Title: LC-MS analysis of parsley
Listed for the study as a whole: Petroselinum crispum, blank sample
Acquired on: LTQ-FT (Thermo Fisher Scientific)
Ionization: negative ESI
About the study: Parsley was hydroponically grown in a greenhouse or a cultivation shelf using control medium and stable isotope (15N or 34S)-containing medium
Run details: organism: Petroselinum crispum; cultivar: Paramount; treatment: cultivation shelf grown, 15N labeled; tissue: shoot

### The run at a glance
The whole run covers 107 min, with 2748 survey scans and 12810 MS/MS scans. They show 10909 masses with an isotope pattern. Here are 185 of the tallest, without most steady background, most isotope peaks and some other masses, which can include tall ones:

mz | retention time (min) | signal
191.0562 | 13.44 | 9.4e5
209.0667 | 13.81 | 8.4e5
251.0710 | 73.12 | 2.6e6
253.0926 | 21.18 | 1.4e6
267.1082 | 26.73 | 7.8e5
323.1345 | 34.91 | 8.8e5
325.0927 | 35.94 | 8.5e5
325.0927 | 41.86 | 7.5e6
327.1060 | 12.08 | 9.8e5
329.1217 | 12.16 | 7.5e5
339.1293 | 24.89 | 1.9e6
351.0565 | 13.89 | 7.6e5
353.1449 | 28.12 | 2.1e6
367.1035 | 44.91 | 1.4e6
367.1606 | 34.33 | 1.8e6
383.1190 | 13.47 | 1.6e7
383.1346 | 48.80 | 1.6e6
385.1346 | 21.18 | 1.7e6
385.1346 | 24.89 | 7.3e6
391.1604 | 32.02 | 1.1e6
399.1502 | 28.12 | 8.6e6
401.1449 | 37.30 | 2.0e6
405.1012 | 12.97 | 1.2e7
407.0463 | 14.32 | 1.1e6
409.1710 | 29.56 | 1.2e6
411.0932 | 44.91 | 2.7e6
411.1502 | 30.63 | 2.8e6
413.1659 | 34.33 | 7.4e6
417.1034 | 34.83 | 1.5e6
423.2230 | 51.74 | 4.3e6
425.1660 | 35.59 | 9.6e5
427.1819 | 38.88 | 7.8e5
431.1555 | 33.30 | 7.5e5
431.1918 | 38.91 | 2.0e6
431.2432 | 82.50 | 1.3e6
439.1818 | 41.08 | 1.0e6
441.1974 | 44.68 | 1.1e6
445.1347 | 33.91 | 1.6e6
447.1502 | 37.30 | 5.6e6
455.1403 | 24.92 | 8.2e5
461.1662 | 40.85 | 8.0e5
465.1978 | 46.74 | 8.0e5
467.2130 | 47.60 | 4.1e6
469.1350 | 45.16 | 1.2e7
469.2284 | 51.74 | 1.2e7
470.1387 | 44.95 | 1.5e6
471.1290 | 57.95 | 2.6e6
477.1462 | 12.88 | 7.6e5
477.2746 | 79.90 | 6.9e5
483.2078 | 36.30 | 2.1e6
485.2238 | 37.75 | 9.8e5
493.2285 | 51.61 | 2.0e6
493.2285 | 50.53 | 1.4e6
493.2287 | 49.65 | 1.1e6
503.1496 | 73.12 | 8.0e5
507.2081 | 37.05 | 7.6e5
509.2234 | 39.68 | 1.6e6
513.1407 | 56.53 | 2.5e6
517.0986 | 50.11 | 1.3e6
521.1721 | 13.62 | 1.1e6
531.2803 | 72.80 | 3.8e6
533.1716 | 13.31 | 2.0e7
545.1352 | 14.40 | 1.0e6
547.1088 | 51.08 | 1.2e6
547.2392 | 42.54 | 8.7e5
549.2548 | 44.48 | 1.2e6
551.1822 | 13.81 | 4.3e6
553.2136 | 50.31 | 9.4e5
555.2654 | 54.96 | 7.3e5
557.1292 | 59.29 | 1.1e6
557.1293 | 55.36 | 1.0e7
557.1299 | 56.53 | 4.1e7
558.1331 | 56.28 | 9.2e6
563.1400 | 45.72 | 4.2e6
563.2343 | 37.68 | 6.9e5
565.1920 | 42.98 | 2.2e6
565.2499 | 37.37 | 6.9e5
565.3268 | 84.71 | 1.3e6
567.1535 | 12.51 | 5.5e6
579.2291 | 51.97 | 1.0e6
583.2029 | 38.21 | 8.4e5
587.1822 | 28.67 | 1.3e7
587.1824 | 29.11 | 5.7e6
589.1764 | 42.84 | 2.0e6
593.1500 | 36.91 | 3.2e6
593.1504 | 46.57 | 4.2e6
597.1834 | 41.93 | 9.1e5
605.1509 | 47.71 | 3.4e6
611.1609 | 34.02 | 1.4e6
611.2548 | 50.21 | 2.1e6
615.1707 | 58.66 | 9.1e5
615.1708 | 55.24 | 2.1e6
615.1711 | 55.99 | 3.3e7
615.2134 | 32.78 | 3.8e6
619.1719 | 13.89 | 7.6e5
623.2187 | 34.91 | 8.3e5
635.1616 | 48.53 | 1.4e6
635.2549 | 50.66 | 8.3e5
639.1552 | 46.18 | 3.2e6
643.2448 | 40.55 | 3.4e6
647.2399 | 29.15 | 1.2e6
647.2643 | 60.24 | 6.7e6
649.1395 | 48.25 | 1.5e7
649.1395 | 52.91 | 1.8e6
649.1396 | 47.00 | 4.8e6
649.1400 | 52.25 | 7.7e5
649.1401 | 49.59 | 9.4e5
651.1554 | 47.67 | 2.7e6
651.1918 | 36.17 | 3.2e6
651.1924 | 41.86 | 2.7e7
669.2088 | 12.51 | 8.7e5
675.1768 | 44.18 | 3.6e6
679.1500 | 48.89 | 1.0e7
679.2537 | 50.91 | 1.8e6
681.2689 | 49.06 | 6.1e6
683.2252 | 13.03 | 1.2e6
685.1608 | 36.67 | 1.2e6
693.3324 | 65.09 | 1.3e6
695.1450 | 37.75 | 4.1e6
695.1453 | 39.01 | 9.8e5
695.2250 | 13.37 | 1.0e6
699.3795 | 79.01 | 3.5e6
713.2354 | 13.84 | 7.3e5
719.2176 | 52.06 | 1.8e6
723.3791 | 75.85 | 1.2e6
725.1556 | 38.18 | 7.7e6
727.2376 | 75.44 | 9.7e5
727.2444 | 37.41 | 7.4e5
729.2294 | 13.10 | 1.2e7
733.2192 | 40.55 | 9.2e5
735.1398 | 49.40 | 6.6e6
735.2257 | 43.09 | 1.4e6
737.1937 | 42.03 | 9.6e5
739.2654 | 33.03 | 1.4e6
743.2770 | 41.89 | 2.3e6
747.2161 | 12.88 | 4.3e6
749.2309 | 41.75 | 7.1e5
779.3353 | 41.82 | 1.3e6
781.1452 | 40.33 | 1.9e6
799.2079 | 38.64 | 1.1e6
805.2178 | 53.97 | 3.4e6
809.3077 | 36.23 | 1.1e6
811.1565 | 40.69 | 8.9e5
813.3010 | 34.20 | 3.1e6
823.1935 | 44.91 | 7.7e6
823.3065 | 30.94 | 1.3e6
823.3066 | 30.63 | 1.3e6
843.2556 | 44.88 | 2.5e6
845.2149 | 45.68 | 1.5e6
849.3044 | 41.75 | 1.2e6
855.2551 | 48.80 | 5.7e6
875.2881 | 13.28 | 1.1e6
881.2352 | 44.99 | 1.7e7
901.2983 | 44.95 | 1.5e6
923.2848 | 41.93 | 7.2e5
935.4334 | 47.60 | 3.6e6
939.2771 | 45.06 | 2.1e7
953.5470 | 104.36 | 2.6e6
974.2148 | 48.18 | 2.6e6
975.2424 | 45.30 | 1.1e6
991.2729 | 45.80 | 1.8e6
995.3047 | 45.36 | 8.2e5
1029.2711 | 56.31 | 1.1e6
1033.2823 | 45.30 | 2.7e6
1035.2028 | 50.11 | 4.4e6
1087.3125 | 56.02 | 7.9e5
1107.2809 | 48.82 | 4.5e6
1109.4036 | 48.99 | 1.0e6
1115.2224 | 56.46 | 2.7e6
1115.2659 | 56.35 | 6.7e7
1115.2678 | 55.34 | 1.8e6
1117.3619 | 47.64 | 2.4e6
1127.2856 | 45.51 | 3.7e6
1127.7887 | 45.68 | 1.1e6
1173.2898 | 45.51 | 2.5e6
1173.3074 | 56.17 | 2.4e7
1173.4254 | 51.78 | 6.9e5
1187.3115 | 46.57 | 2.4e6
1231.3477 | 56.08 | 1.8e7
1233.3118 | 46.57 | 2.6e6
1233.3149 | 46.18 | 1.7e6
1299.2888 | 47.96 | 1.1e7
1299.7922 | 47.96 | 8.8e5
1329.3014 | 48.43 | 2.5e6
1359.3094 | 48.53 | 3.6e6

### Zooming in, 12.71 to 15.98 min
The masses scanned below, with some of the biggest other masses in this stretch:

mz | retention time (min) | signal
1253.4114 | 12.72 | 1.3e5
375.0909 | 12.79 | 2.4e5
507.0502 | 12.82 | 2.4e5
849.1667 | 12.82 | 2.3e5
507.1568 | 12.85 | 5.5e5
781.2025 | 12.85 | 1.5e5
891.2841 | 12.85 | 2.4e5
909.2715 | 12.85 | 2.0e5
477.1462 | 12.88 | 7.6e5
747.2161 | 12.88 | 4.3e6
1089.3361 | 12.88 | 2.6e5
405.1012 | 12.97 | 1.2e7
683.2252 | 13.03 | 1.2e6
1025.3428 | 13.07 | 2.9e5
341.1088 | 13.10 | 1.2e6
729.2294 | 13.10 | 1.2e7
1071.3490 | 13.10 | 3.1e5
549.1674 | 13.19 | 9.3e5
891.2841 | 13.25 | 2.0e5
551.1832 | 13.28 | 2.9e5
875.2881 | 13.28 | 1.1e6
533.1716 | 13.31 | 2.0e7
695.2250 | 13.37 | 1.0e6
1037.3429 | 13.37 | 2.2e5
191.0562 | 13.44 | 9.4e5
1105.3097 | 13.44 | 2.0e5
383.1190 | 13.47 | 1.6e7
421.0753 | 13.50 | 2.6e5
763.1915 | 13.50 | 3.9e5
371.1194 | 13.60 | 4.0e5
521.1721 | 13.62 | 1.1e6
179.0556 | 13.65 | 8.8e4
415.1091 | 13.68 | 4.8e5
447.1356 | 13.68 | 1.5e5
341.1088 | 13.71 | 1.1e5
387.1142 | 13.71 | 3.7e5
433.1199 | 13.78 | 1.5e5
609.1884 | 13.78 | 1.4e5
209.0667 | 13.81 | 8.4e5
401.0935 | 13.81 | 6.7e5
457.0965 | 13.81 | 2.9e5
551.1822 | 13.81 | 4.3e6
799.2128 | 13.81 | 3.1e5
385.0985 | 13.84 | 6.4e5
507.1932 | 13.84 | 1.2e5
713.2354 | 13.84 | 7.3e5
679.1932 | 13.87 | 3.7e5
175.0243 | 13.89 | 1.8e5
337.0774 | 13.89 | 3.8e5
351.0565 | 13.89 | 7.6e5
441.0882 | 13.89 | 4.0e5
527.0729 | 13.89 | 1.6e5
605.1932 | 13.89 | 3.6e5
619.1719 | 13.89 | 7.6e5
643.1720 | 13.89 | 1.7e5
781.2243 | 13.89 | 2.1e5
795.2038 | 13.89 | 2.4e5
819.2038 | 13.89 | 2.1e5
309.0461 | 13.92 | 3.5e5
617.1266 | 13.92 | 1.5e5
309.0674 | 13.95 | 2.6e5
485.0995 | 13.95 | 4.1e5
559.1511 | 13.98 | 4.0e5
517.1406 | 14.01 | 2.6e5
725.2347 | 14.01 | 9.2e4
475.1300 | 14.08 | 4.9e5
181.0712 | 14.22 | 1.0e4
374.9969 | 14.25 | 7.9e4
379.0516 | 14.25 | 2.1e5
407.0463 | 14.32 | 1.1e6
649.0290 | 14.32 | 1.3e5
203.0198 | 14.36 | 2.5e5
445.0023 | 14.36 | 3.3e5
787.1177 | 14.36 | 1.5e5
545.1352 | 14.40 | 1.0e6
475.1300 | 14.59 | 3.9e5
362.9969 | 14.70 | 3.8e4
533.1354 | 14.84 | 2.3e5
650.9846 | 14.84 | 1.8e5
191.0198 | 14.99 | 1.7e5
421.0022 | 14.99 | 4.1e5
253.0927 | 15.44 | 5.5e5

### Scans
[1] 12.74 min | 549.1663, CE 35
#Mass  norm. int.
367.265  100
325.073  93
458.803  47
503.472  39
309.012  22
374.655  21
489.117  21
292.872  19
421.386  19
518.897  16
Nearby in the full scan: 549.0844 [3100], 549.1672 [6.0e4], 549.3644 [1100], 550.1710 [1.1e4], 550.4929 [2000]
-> Best ion formula, uncertain: C19H33O18-. A better scan would help confirm this. Much of the strong signal is not assigned to this ion.

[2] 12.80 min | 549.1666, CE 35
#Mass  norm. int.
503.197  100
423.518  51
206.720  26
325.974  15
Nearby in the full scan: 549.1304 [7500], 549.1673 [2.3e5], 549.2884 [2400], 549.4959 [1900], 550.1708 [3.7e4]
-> Best ion formula, uncertain: C19H33O18-. A better scan would help confirm this. Much of the strong signal is not assigned to this ion.

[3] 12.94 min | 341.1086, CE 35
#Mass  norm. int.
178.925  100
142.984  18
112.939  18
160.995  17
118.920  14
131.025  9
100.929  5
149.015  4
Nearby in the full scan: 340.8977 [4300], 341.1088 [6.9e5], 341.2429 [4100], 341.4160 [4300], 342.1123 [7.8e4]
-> Best ion formula, uncertain: C12H21O11-. Much of the strong signal is not assigned to this ion.

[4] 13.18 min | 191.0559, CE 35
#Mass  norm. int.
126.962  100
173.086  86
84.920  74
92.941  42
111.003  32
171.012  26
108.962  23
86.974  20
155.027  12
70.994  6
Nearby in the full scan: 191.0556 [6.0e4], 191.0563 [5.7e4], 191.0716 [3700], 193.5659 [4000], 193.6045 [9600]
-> Best ion formula, uncertain: C7H11O6-. Much of the strong signal is not assigned to this ion. The spectrum may be mixed.

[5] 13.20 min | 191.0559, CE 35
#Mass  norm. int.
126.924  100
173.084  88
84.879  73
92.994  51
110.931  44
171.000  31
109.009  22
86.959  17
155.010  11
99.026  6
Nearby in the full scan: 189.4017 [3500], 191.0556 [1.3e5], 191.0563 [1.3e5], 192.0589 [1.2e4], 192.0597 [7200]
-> Best ion formula, uncertain: C7H11O6-. Much of the strong signal is not assigned to this ion. The spectrum may be mixed.

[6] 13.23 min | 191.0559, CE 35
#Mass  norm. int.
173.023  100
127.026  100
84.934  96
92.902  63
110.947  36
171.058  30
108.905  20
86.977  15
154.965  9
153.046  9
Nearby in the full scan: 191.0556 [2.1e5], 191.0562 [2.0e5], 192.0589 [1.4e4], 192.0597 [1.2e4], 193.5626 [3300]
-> Best ion formula, uncertain: C7H11O6-. Much of the strong signal is not assigned to this ion. The spectrum may be mixed.

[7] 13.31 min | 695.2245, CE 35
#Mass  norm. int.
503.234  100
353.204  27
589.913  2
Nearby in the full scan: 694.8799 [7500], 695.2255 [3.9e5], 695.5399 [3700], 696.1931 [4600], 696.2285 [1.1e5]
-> Candidate ion formulas, none certain: C36H40O12P- 0.23; C38H35N2O11- 0.23.

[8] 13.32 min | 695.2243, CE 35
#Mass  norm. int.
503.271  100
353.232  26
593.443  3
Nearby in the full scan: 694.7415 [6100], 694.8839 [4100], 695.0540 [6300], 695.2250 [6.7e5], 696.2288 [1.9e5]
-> Best ion formula, uncertain: C25H43O22-.

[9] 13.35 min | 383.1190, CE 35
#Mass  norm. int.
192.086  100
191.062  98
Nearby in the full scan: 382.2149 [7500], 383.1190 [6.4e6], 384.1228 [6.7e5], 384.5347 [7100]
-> Best ion formula, uncertain: C14H23O12-. This ion alone may not settle the call. Much of the strong signal is not assigned to this ion.

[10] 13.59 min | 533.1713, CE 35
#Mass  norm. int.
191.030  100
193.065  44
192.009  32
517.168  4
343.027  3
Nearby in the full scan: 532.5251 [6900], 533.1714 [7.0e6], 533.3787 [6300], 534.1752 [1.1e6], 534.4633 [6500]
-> Candidate ion formulas, none certain: C32H25N2O6- 0.34.

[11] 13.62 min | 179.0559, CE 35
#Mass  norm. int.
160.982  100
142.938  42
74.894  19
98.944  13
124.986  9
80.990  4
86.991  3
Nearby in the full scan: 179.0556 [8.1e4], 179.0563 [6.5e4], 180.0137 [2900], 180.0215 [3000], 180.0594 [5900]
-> Best ion formula, uncertain: C6H11O6-. Much of the strong signal is not assigned to this ion.

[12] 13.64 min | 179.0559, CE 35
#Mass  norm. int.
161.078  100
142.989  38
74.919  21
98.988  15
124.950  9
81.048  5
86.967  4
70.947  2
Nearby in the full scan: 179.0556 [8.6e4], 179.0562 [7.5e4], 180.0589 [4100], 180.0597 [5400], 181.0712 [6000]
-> Best ion formula, uncertain: C6H11O6-. Much of the strong signal is not assigned to this ion.

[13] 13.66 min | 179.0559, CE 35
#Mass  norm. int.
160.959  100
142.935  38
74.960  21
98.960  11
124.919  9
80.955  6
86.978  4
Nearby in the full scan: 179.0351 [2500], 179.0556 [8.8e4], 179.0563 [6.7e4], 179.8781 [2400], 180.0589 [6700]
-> Best ion formula, uncertain: C6H11O6-. A better scan would help confirm this. Much of the strong signal is not assigned to this ion.

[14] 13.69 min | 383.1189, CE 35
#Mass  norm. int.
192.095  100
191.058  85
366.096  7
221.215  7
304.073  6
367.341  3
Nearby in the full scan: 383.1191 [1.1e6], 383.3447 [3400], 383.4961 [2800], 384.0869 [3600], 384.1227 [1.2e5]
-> Best ion formula, uncertain: C14H23O12-. This ion alone may not settle the call. Much of the strong signal is not assigned to this ion.

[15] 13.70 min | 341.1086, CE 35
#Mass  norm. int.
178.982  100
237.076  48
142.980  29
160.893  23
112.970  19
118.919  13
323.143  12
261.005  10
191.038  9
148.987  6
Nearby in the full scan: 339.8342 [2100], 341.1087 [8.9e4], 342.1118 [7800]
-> Candidate ion formulas, none certain: C13H17N4O7- 0.12.

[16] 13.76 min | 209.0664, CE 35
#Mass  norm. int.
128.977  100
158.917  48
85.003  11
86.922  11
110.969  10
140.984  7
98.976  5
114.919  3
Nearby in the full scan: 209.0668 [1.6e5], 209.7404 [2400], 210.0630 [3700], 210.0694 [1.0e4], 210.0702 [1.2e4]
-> Best ion formula, uncertain: C7H13O7-. Much of the strong signal is not assigned to this ion.

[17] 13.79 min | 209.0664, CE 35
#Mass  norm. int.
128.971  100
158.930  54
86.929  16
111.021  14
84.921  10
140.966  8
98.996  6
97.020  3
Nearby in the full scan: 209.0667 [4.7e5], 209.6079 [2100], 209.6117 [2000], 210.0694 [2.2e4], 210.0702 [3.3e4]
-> Best ion formula, uncertain: C7H13O7-. A better scan would help confirm this. Much of the strong signal is not assigned to this ion.

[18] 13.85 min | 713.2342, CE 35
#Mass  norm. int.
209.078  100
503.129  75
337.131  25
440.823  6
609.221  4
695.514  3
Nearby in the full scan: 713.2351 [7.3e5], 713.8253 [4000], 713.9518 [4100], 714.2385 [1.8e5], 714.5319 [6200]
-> Candidate ion formulas, none certain: C38H37N2O12- 0.23.

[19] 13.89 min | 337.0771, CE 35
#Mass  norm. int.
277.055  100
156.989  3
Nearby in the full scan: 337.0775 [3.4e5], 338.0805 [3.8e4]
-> Best ion formula, uncertain: C12H17O11-. A better scan would help confirm this.

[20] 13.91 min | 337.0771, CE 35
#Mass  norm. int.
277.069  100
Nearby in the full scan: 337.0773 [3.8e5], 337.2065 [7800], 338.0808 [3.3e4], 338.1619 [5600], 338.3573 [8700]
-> Best ion formula, uncertain: C12H17O11-. A better scan would help confirm this. Much of the strong signal is not assigned to this ion.

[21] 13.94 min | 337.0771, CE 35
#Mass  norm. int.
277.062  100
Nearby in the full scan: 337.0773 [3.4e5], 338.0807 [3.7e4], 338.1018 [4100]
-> Best ion formula, uncertain: C12H17O11-. A better scan would help confirm this. Much of the strong signal is not assigned to this ion.

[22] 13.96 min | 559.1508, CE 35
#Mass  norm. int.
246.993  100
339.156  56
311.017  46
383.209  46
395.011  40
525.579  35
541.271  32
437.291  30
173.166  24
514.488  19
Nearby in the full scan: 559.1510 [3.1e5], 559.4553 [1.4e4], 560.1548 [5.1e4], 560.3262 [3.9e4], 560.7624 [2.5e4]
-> Candidate ion formulas, none certain: C25H27N4O9S- 0.10.

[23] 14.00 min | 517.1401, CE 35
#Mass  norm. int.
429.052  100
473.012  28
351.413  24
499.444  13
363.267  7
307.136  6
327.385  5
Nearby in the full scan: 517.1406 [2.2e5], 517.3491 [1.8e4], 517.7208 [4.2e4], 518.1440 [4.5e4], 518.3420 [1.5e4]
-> Candidate ion formulas, none certain: C18H29O17- 0.35; C31H21N2O6- 0.21.

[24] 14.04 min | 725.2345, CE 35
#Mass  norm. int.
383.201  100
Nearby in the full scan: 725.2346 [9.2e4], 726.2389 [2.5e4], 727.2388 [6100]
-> Candidate ion formulas, none certain: C39H37N2O12- 0.34.

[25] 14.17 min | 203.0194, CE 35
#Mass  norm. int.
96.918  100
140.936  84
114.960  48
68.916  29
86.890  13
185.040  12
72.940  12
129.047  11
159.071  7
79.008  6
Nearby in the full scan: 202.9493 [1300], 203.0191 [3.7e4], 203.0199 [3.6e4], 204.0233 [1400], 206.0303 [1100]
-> Likely inorganic or metal-containing ion. Confidence 0.65. The spectrum may be mixed.

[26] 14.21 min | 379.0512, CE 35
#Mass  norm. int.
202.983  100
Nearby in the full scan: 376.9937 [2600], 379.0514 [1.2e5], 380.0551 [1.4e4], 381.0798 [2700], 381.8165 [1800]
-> Likely inorganic or metal-containing ion. Confidence 0.65.

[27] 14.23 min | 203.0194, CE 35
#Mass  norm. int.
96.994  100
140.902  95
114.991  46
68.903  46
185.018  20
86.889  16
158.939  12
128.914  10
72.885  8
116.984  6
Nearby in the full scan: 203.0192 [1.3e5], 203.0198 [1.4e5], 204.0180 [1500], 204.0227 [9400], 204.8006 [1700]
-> Likely inorganic or metal-containing ion. Confidence 0.65. The spectrum may be mixed.

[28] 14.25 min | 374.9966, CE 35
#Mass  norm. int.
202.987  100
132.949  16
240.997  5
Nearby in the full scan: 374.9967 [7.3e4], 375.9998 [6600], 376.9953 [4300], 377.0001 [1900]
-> Likely inorganic or metal-containing ion. Confidence 0.65.

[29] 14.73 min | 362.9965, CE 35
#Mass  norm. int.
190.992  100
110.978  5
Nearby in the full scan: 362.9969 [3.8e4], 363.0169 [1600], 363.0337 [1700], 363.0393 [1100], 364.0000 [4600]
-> Likely inorganic or metal-containing ion. A better scan would help confirm this. Confidence 0.78.

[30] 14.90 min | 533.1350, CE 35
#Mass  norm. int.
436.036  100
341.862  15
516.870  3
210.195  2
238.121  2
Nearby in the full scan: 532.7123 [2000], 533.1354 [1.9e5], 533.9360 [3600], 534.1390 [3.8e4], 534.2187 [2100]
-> Best ion formula, uncertain: C18H29O18-. A better scan would help confirm this. Confidence 0.74.
Assigned peaks: 436.036: C11H16O18-•

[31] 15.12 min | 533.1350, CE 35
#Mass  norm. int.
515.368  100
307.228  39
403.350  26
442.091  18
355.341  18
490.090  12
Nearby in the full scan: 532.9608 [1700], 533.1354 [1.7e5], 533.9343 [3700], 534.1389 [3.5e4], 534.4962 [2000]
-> Best ion formula, uncertain: C18H29O18-. A better scan would help confirm this. Much of the strong signal is not assigned to this ion.

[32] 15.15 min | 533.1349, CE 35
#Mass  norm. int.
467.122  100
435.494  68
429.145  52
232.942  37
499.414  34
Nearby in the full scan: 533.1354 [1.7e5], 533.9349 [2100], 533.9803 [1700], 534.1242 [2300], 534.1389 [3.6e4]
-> Best ion formula, uncertain: C18H29O18-. A better scan would help confirm this.

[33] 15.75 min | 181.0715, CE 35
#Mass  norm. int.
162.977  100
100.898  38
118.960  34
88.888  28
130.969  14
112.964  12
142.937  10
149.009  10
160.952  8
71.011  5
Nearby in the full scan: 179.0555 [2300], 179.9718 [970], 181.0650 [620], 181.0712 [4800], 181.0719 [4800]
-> Best ion formula, uncertain: C6H13O6-. A better scan would help confirm this. Much of the strong signal is not assigned to this ion. The spectrum may be mixed.

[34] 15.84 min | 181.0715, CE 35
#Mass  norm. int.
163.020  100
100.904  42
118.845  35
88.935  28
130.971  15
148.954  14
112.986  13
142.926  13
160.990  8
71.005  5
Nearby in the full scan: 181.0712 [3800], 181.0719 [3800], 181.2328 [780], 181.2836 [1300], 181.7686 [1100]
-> Best ion formula, uncertain: C6H13O6-. A better scan would help confirm this. Much of the strong signal is not assigned to this ion. The spectrum may be mixed.

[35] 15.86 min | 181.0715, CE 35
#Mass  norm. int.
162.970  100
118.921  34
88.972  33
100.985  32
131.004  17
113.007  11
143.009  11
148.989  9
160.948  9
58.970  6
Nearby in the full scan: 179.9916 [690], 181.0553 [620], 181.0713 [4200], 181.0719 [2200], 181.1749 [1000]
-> Best ion formula, uncertain: C6H13O6-. A better scan would help confirm this. Much of the strong signal is not assigned to this ion. The spectrum may be mixed.

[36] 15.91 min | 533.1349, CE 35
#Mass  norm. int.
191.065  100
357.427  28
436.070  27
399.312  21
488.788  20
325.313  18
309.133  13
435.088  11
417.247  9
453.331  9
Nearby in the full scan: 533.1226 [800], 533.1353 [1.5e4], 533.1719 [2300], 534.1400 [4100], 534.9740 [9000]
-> Candidate ion formulas, none certain: C23H25N4O9S- 0.16.

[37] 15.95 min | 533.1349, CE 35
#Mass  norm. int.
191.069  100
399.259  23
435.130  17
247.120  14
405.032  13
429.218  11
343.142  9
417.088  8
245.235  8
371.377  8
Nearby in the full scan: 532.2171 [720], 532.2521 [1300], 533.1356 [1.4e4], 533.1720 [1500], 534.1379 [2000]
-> Candidate ion formulas, none certain: C23H25N4O9S- 0.08.

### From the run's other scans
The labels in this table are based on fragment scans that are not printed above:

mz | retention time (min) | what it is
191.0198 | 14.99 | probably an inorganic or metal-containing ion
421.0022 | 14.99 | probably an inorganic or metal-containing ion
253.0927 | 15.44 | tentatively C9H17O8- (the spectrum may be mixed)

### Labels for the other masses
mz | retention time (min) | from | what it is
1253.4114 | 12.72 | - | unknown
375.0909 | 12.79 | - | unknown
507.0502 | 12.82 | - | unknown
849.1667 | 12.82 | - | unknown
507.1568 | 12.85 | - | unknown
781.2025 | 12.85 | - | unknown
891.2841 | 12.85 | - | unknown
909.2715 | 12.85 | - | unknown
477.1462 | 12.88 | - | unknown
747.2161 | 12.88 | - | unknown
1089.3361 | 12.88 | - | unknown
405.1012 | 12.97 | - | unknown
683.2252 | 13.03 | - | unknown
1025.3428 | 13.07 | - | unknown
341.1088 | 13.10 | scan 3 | tentatively C12H21O11- (the spectrum may be mixed)
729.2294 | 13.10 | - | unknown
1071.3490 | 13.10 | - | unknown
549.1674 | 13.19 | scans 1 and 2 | tentatively C19H33O18- (the spectrum may be mixed)
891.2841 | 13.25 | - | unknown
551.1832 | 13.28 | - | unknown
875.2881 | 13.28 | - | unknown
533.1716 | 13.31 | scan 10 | unknown
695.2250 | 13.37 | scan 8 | tentatively C25H43O22-
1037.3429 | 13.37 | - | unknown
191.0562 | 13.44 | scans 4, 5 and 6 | tentatively C7H11O6- (the spectrum may be mixed)
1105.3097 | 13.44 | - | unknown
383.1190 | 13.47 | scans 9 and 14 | tentatively C14H23O12- (the spectrum may be mixed)
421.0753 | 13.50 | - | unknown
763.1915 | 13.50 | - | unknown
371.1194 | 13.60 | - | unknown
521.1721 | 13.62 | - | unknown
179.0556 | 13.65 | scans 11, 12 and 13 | tentatively C6H11O6- (the spectrum may be mixed)
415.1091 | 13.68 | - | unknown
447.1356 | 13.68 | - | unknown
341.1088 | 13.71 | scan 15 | unknown
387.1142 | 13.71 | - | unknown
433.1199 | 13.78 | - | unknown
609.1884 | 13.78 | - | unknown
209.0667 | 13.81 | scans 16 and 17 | tentatively C7H13O7- (the spectrum may be mixed)
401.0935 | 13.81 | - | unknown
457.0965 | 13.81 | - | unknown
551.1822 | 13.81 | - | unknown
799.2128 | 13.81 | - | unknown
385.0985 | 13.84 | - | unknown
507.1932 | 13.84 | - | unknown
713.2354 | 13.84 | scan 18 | unknown
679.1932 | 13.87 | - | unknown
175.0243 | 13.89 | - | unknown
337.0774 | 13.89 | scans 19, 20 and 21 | tentatively C12H17O11-
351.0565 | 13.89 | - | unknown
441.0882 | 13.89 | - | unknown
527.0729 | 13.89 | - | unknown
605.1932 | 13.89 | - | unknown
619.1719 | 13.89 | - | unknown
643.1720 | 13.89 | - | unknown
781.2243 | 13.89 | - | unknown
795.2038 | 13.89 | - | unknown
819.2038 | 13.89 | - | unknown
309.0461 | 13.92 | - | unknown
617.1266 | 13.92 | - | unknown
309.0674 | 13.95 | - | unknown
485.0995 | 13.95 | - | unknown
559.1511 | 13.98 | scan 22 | unknown
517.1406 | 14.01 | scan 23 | unknown
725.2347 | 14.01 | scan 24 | unknown
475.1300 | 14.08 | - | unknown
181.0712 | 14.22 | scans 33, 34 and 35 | tentatively C6H13O6- (the spectrum may be mixed)
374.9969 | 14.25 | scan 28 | probably an inorganic or metal-containing ion
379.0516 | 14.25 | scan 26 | probably an inorganic or metal-containing ion
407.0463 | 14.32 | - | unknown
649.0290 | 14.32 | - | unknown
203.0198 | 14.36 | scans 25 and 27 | probably an inorganic or metal-containing ion
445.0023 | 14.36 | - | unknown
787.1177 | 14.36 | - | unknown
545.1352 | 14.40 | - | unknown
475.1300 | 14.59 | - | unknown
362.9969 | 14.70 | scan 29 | probably an inorganic or metal-containing ion
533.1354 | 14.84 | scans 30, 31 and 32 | tentatively C18H29O18-
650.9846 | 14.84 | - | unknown